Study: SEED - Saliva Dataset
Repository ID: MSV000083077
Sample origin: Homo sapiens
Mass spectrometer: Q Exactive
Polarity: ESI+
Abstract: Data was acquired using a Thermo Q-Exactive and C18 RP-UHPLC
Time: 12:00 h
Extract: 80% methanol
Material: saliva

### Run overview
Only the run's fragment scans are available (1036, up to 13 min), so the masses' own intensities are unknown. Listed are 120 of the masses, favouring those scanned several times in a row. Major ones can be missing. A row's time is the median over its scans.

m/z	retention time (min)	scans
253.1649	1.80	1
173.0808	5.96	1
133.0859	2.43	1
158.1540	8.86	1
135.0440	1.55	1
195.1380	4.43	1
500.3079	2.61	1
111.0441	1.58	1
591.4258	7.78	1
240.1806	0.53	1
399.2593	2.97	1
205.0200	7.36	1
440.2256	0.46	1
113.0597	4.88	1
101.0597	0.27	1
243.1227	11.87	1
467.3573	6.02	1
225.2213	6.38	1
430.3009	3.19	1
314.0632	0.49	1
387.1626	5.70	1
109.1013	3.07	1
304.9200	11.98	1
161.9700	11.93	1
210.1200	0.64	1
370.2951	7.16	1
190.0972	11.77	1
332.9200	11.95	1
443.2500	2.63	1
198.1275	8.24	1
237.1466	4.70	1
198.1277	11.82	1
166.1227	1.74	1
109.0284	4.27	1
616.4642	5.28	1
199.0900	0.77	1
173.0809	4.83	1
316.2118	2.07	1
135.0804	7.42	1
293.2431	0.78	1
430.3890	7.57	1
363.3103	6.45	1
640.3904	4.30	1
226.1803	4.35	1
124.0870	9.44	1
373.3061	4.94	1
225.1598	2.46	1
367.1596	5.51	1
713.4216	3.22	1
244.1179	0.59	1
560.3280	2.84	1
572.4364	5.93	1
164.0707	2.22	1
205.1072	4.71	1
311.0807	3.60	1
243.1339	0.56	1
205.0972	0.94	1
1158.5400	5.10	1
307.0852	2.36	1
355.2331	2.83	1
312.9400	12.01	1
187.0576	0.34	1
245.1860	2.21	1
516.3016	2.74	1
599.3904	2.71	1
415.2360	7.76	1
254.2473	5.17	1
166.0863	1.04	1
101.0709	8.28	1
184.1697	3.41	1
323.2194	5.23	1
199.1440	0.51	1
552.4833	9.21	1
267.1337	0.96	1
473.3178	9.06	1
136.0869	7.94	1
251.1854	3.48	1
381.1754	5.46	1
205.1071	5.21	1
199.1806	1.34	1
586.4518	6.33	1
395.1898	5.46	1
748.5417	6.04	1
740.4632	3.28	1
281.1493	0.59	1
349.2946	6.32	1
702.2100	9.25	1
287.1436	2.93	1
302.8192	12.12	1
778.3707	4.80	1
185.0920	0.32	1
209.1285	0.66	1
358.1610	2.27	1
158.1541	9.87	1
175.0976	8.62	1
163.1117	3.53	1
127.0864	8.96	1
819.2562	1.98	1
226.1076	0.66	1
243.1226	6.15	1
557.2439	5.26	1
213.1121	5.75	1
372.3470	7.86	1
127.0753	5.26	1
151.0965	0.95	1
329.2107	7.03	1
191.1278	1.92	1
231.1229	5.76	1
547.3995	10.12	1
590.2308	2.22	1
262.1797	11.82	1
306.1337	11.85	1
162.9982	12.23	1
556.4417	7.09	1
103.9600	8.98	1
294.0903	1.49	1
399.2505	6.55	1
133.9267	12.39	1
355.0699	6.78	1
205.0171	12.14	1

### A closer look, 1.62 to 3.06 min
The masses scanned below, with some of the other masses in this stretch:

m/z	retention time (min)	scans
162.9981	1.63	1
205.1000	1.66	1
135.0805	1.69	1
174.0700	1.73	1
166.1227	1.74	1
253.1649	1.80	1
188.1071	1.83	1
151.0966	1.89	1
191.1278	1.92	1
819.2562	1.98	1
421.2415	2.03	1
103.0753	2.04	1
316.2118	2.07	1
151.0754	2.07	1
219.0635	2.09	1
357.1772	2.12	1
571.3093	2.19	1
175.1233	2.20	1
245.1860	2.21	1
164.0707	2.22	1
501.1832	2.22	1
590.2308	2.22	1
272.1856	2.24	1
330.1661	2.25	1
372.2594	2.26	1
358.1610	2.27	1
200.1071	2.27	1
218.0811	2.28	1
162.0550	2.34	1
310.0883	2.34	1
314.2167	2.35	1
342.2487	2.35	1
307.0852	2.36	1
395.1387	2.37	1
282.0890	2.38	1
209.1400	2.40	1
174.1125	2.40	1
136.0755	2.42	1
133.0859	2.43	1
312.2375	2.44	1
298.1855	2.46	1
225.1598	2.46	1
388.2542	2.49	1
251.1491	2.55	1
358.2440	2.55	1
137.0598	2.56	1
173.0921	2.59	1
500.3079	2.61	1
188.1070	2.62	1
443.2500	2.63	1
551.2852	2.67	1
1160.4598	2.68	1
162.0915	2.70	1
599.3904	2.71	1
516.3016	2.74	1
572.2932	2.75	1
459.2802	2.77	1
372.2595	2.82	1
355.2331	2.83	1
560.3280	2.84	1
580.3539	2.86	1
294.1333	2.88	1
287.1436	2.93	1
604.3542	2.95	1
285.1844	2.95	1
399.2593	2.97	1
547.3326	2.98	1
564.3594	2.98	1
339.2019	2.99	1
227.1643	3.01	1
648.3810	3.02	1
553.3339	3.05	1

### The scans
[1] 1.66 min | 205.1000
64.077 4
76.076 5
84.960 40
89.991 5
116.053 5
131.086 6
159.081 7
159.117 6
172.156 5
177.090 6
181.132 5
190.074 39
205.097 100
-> Low-mass fragments fit 131.086 C10H11+, 76.076 C3H10NO+.

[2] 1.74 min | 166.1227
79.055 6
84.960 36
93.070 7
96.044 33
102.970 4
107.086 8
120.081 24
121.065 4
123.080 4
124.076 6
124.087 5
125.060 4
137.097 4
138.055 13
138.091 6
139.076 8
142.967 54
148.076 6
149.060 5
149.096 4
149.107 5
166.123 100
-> Ion formula probably C10H16NO+.

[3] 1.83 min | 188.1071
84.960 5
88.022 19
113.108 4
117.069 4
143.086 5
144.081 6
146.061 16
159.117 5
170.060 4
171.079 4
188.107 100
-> Likely formula C12H13NO ([M+H]+, ion C12H14NO+).

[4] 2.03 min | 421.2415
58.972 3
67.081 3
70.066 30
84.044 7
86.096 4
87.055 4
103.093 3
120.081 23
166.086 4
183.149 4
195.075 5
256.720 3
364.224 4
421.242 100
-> Low-mass fragments fit 120.081 C8H10N+, 87.055 C3H7N2O+, 86.096 C5H12N+, 84.044 C4H6NO+, 70.066 C4H8N+.

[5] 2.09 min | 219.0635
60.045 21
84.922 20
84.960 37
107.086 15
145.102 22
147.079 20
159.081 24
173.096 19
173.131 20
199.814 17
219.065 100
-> Ion formula probably C10H12NaO4+. Another ion of the same compound would help confirm this.

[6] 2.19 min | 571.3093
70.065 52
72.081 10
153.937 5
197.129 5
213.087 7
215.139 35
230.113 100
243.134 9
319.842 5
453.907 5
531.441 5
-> Low-mass fragments fit 72.081 C4H10N+, 70.065 C4H8N+.

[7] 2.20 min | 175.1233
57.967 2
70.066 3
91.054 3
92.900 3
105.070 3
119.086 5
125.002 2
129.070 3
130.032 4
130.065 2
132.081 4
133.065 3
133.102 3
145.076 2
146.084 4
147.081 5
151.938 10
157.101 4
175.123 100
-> Ion formula probably C11H15N2+. This spectrum alone may not be enough to confirm it. (p = 0.51).
Fragment ions: 70.066 C4H8N+ | 91.054 C7H7+ loss of C4H8N2 | 105.070 C8H9+ loss of C3H6N2 | 119.086 C9H11+ loss of C2H4N2 | 129.070 C10H9+ loss of CH6N2 | 130.065 C9H8N+ loss of C2H7N | 132.081 C9H10N+ loss of C2H5N | 133.102 C10H13+ loss of CH2N2 | 145.076 C9H9N2+ loss of C2H6 | 146.084 C9H10N2+• | 175.123 C11H15N2+ precursor

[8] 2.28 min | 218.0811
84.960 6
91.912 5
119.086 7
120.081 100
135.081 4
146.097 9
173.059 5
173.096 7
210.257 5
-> Likely formula C12H11NO3 ([M+H]+, ion C12H12NO3+). (p = 0.74).
Fragment ions: 119.086 C9H11+ loss of C3HNO3 | 120.081 C8H10N+ loss of C4H2O3 | 135.081 C9H11O+ loss of C3HNO2 | 146.097 C10H12N+ loss of C2O3 | 173.059 C11H9O2+ loss of CH3NO

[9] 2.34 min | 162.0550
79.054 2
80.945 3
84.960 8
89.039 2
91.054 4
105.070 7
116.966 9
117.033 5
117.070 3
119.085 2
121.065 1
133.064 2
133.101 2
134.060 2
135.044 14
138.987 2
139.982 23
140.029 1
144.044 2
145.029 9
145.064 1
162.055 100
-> Ion formula C9H8NO2+; adduct and structure open.

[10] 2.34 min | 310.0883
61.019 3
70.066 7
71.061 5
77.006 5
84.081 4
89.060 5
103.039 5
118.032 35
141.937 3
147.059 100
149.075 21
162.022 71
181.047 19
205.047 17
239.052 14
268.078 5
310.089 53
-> Likely formula C10H19N3O4S2 ([M+H]+, ion C10H20N3O4S2+). (p = 0.79). Likely class: Carboxylic acids and derivatives.
Fragment ions: 70.066 C4H8N+ | 71.061 C3H7N2+ | 77.006 C2H5OS+ | 84.081 C5H10N+ | 89.060 C4H9O2+ | 103.039 C4H7O3+ | 118.032 C4H8NOS+ | 147.059 C5H11N2OS+ | 149.075 C5H13N2OS+ | 162.022 C5H8NO3S+ | 181.047 C5H13N2OS2+ | 205.047 C7H13N2OS2+ | 239.052 C7H15N2O3S2+ loss of C3H5NO | 268.078 C8H18N3O3S2+ loss of C2H2O | 310.089 C10H20N3O4S2+ precursor
Structure candidates for C10H19N3O4S2 [M+H]+, most likely first: 0.13 CC(=O)NC(CSSCCNC(=O)CCN)C(=O)O (in silico) | 0.87 not listed

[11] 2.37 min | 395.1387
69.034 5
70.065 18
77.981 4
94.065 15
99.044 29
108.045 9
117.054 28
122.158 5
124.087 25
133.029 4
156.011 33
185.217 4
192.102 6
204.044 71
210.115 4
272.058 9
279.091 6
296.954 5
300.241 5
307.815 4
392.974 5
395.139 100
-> Likely formula C17H22N4O5S ([M+H]+, ion C17H23N4O5S+). (p = 0.95). Likely class: Benzene and substituted derivatives.
Fragment ions: 69.034 C4H5O+ | 70.065 C4H8N+ | 94.065 C6H8N+ | 99.044 C5H7O2+ | 108.045 C6H6NO+ | 117.054 C5H9O3+ | 124.087 C6H10N3+ | 133.029 C8H5O2+ | 156.011 C6H6NO2S+ | 192.102 C11H14NO2+ | 272.058 C11H14NO5S+ | 279.091 C12H15N4O2S+ | 395.139 C17H23N4O5S+ precursor

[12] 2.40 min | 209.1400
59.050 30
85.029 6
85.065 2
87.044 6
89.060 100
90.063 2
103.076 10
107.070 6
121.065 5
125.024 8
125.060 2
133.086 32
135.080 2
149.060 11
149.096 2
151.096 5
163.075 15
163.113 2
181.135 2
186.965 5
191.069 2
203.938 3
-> Low-mass fragments fit 133.086 C6H13O3+, 107.070 C4H11O3+, 103.076 C5H11O2+, 89.060 C4H9O2+, 59.050 C3H7O+.

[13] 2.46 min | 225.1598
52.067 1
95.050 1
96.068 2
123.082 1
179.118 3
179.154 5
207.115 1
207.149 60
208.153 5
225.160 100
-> Likely formula C12H20N2O2 ([M+H]+, ion C12H21N2O2+). (p = 0.96).
Fragment ions: 179.118 C10H15N2O+ loss of C2H6O | 179.154 C11H19N2+ loss of CH2O2 | 207.149 C12H19N2O+ loss of H2O | 225.160 C12H21N2O2+ precursor
Structure candidates for C12H20N2O2 [M+H]+, most likely first: 0.16 8-(1-methylimidazol-2-yl)octanoic acid, Cn1ccnc1CCCCCCCC(=O)O | 0.84 not listed

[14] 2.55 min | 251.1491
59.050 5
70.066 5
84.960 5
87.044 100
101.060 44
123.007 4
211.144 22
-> Likely formula C11H22O6 ([M+H]+, ion C11H23O6+). (p = 0.97).
Fragment ions: 59.050 C3H7O+ | 87.044 C4H7O2+ | 101.060 C5H9O2+

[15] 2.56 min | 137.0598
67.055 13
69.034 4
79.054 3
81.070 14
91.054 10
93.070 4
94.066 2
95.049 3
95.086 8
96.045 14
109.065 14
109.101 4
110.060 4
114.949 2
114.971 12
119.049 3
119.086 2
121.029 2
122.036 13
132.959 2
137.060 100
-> Ion formula C8H9O2+; adduct and structure open. (p = 0.99).
Fragment ions: 67.055 C5H7+ loss of C3H2O2 | 69.034 C4H5O+ loss of C4H4O | 79.054 C6H7+ loss of C2H2O2 | 81.070 C6H9+ loss of C2O2 | 91.054 C7H7+ loss of CH2O2 | 93.070 C7H9+ loss of CO2 | 95.049 C6H7O+ loss of C2H2O | 109.065 C7H9O+ loss of CO | 119.049 C8H7O+ loss of H2O | 121.029 C7H5O2+ loss of CH4 | 122.036 C7H6O2+• | 137.060 C8H9O2+ precursor

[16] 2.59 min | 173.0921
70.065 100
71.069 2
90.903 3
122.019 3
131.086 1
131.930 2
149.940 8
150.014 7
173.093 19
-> Ion formula probably C7H13N2O3+. This spectrum alone may not be enough to confirm it. (p = 0.77).
Fragment ions: 70.065 C4H8N+ | 173.093 C7H13N2O3+ precursor
Structure candidates for C7H12N2O3 [M+H]+, most likely first: 0.45 H-pro-gly-oh, O=C(O)CNC(=O)C1CCCN1 | 0.55 not listed

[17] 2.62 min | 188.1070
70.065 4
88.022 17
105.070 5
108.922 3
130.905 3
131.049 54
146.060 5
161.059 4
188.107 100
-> Ion formula C12H14NO+; adduct and structure open. (p = 0.99).
Fragment ions: 70.065 C4H8N+ | 105.070 C8H9+ loss of C4H5NO | 131.049 C9H7O+ loss of C3H7N | 146.060 C9H8NO+ loss of C3H6 | 188.107 C12H14NO+ precursor

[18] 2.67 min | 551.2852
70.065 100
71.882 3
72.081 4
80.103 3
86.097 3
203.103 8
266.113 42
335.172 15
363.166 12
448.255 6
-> Likely formula C25H38N6O8 ([M+H]+, ion C25H39N6O8+). (p = 0.98). Likely class: Polypeptides.
Fragment ions: 70.065 C4H8N+ | 72.081 C4H10N+ | 203.103 C8H15N2O4+ | 266.113 C12H16N3O4+ | 335.172 C16H23N4O4+ | 363.166 C17H23N4O5+ | 448.255 C22H34N5O5+

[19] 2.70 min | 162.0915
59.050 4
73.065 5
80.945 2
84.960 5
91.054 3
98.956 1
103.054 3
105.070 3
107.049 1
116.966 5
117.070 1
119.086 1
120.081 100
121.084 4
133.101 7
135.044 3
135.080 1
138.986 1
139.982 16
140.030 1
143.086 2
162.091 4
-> Ion formula C10H12NO+; adduct and structure open. Possibly formed in the source. (p = 1.00).
Fragment ions: 73.065 C4H9O+ loss of C6H3N | 120.081 C8H10N+ loss of C2H2O | 162.091 C10H12NO+ precursor

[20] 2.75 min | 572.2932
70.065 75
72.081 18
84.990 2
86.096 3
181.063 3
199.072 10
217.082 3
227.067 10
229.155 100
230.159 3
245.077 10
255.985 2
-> Ion formula C25H42N5O10+; adduct and structure open. (p = 0.99). Likely class: Carboxylic acids and derivatives.
Fragment ions: 70.065 C4H8N+ | 72.081 C4H10N+ | 199.072 C8H11N2O4+ | 227.067 C9H11N2O5+ | 229.155 C11H21N2O3+ | 245.077 C9H13N2O6+

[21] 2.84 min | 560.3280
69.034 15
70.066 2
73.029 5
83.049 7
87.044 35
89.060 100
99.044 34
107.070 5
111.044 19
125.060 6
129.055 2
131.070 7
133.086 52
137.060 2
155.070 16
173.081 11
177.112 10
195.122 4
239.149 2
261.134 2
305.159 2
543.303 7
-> Likely formula C24H46O13 ([M+NH4]+, ion C24H50NO13+). (p = 0.98).
Fragment ions: 69.034 C4H5O+ | 73.029 C3H5O2+ | 83.049 C5H7O+ | 87.044 C4H7O2+ | 89.060 C4H9O2+ | 99.044 C5H7O2+ | 107.070 C4H11O3+ | 111.044 C6H7O2+ | 125.060 C7H9O2+ | 131.070 C6H11O3+ | 133.086 C6H13O3+ | 155.070 C8H11O3+ | 173.081 C8H13O4+ | 177.112 C8H17O4+ | 543.303 C24H47O13+ loss of NH3

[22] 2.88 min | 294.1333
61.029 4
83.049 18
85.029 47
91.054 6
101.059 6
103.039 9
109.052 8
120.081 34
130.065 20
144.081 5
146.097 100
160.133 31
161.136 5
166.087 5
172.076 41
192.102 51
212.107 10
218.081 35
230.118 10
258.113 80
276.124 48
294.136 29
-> Likely formula C15H19NO5 ([M+H]+, ion C15H20NO5+). (p = 0.93). Likely class: Carboxylic acids and derivatives.
Fragment ions: 61.029 C2H5O2+ | 83.049 C5H7O+ | 85.029 C4H5O2+ | 91.054 C7H7+ | 101.059 C5H9O2+ | 103.039 C4H7O3+ | 120.081 C8H10N+ | 130.065 C9H8N+ | 144.081 C10H10N+ | 146.097 C10H12N+ | 166.087 C9H12NO2+ | 172.076 C11H10NO+ | 192.102 C11H14NO2+ | 212.107 C14H14NO+ | 218.081 C12H12NO3+ loss of C3H8O2 | 230.118 C14H16NO2+ loss of CH2O2 + H2O | 258.113 C15H16NO3+ loss of 2 H2O | 276.124 C15H18NO4+ loss of H2O | 294.136 C15H20NO5+ precursor

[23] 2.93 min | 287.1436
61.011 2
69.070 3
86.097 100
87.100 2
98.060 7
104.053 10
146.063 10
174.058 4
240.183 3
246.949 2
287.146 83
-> Low-mass fragments fit 98.060 C5H8NO+, 86.097 C5H12N+.

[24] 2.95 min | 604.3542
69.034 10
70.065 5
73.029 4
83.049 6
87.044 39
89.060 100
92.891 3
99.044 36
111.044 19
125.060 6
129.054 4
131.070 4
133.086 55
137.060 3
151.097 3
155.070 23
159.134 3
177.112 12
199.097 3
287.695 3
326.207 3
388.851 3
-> Likely formula C26H50O14 ([M+NH4]+, ion C26H54NO14+). (p = 0.92).
Fragment ions: 69.034 C4H5O+ | 83.049 C5H7O+ | 87.044 C4H7O2+ | 89.060 C4H9O2+ | 99.044 C5H7O2+ | 111.044 C6H7O2+ | 125.060 C7H9O2+ | 133.086 C6H13O3+ | 155.070 C8H11O3+ | 177.112 C8H17O4+
Structure candidates for C26H50O14 [M+NH4]+, most likely first: 0.11 OCCOCCOCCOCCOCCOC1COC2C(OCCOCCOCCOCCOCCO)COC12 (in silico) | 0.04 OCCOCCOCCOCCOCCOCCOC1COC2C(OCCOCCOCCOCCO)COC12 (in silico) | 0.85 not listed

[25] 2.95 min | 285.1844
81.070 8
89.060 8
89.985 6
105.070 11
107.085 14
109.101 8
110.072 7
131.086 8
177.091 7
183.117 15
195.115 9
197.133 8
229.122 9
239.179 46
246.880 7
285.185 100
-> Ion formula C19H25O2+; adduct and structure open. (p = 0.98).
Fragment ions: 81.070 C6H9+ | 105.070 C8H9+ | 107.085 C8H11+ | 109.101 C8H13+ | 131.086 C10H11+ | 177.091 C11H13O2+ | 183.117 C14H15+ | 197.133 C15H17+ loss of C4H8O2 | 229.122 C15H17O2+ loss of C4H8 | 239.179 C18H23+ loss of CH2O2 | 285.185 C19H25O2+ precursor

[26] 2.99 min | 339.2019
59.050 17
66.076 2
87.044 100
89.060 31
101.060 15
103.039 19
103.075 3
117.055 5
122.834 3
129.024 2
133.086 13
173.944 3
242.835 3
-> Likely formula C15H30O8 ([M+H]+, ion C15H31O8+). (p = 0.92).
Fragment ions: 59.050 C3H7O+ | 87.044 C4H7O2+ | 89.060 C4H9O2+ | 101.060 C5H9O2+ | 103.039 C4H7O3+ | 117.055 C5H9O3+ | 133.086 C6H13O3+
Structure candidates for C15H30O8 [M+H]+, most likely first: 0.10 COCCOCCOCCOCCOCCOCCC(=O)OC | 0.04 CCOC(=O)COCCOCCOCCOCCOCCOC | 0.86 not listed

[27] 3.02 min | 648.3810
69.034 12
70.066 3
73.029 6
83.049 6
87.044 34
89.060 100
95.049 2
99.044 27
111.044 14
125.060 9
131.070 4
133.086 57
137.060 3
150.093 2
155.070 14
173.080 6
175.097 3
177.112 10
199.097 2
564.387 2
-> Likely formula C28H54O15 ([M+NH4]+, ion C28H58NO15+). (p = 0.95).
Fragment ions: 69.034 C4H5O+ | 73.029 C3H5O2+ | 83.049 C5H7O+ | 87.044 C4H7O2+ | 89.060 C4H9O2+ | 99.044 C5H7O2+ | 111.044 C6H7O2+ | 125.060 C7H9O2+ | 133.086 C6H13O3+ | 155.070 C8H11O3+ | 173.080 C8H13O4+ | 177.112 C8H17O4+
Structure candidates for C28H54O15 [M+NH4]+, most likely first: 0.14 OCCOCCOCCOCCOCCOCCOC1COC2C(OCCOCCOCCOCCOCCO)COC12 (in silico) | 0.86 not listed

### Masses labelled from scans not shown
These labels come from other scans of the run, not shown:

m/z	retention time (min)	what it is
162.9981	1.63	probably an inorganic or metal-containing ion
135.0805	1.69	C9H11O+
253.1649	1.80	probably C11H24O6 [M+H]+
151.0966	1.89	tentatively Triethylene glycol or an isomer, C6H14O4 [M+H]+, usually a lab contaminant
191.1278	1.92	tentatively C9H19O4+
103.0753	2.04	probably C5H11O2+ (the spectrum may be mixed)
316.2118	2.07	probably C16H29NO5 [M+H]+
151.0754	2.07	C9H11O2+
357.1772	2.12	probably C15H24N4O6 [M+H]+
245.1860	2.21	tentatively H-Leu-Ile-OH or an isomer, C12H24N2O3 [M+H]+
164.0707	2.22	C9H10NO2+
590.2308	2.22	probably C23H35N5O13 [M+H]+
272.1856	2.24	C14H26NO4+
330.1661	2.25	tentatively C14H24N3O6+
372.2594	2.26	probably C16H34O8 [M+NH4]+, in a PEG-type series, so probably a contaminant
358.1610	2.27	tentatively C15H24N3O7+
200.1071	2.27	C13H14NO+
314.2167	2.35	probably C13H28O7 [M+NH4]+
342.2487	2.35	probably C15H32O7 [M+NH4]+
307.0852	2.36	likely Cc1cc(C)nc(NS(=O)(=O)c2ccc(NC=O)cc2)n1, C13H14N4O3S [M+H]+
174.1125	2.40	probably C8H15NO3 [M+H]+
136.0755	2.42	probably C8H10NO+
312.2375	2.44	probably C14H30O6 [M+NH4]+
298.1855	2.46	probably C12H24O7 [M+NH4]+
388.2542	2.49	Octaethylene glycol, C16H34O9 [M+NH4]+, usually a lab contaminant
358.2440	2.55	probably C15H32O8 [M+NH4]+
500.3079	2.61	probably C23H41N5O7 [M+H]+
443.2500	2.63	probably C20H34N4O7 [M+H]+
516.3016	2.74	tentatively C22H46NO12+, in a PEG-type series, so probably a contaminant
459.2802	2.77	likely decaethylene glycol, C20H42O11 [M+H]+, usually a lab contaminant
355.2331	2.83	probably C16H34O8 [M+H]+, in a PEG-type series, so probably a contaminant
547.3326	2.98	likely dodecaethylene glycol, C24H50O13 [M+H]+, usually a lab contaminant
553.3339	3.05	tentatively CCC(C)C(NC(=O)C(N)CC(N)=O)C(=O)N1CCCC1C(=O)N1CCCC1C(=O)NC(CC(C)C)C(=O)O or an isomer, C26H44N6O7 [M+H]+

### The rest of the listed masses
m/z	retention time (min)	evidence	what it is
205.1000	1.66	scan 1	unknown
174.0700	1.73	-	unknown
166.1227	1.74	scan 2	tentatively C10H16NO+
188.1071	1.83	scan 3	probably C12H13NO [M+H]+
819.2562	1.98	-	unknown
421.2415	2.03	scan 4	unknown
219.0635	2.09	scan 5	tentatively C10H12NaO4+
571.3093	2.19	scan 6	unknown
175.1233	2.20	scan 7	tentatively C11H15N2+
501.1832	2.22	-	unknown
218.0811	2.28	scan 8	probably C12H11NO3 [M+H]+
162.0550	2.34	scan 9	probably C9H8NO2+
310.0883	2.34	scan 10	probably C10H19N3O4S2 [M+H]+
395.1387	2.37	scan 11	probably C17H22N4O5S [M+H]+
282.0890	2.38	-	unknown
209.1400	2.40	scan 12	unknown
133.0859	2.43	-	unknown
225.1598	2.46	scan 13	probably C12H20N2O2 [M+H]+
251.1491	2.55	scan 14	probably C11H22O6 [M+H]+
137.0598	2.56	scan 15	C8H9O2+
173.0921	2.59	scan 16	tentatively C7H13N2O3+
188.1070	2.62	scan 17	C12H14NO+
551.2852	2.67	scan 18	probably C25H38N6O8 [M+H]+
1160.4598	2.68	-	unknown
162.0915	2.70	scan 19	C10H12NO+
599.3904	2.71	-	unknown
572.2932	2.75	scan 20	C25H42N5O10+
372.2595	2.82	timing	probably [M+NH4]+ of the molecule that gives 355.2331 (C16H34O8), in a PEG-type series, so probably a contaminant
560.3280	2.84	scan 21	probably C24H46O13 [M+NH4]+, in a PEG-type series, so probably a contaminant
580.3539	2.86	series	likely a PEG-type polymer or detergent, one of a series with steps of C2H4O
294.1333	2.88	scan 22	probably C15H19NO5 [M+H]+
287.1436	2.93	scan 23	unknown
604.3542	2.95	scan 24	probably C26H50O14 [M+NH4]+, in a PEG-type series, so probably a contaminant
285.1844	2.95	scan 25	C19H25O2+
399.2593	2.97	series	likely a PEG-type polymer or detergent, one of a series with steps of C2H4O
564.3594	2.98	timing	probably [M+NH4]+ of the molecule that gives 547.3326 (likely dodecaethylene glycol), usually a lab contaminant
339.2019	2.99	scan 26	probably C15H30O8 [M+H]+
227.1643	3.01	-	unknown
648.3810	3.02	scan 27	probably C28H54O15 [M+NH4]+, in a PEG-type series, so probably a contaminant

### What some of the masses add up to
- At 2.83 min, 2 masses probably come from one molecule, C16H34O8, in a PEG-type series, so probably a contaminant: 355.2331 [M+H]+ and 372.2595 [M+NH4]+.
- At 2.98 min, 2 masses probably come from one molecule, likely dodecaethylene glycol (C24H50O13), usually a lab contaminant: 547.3326 [M+H]+ and 564.3594 [M+NH4]+.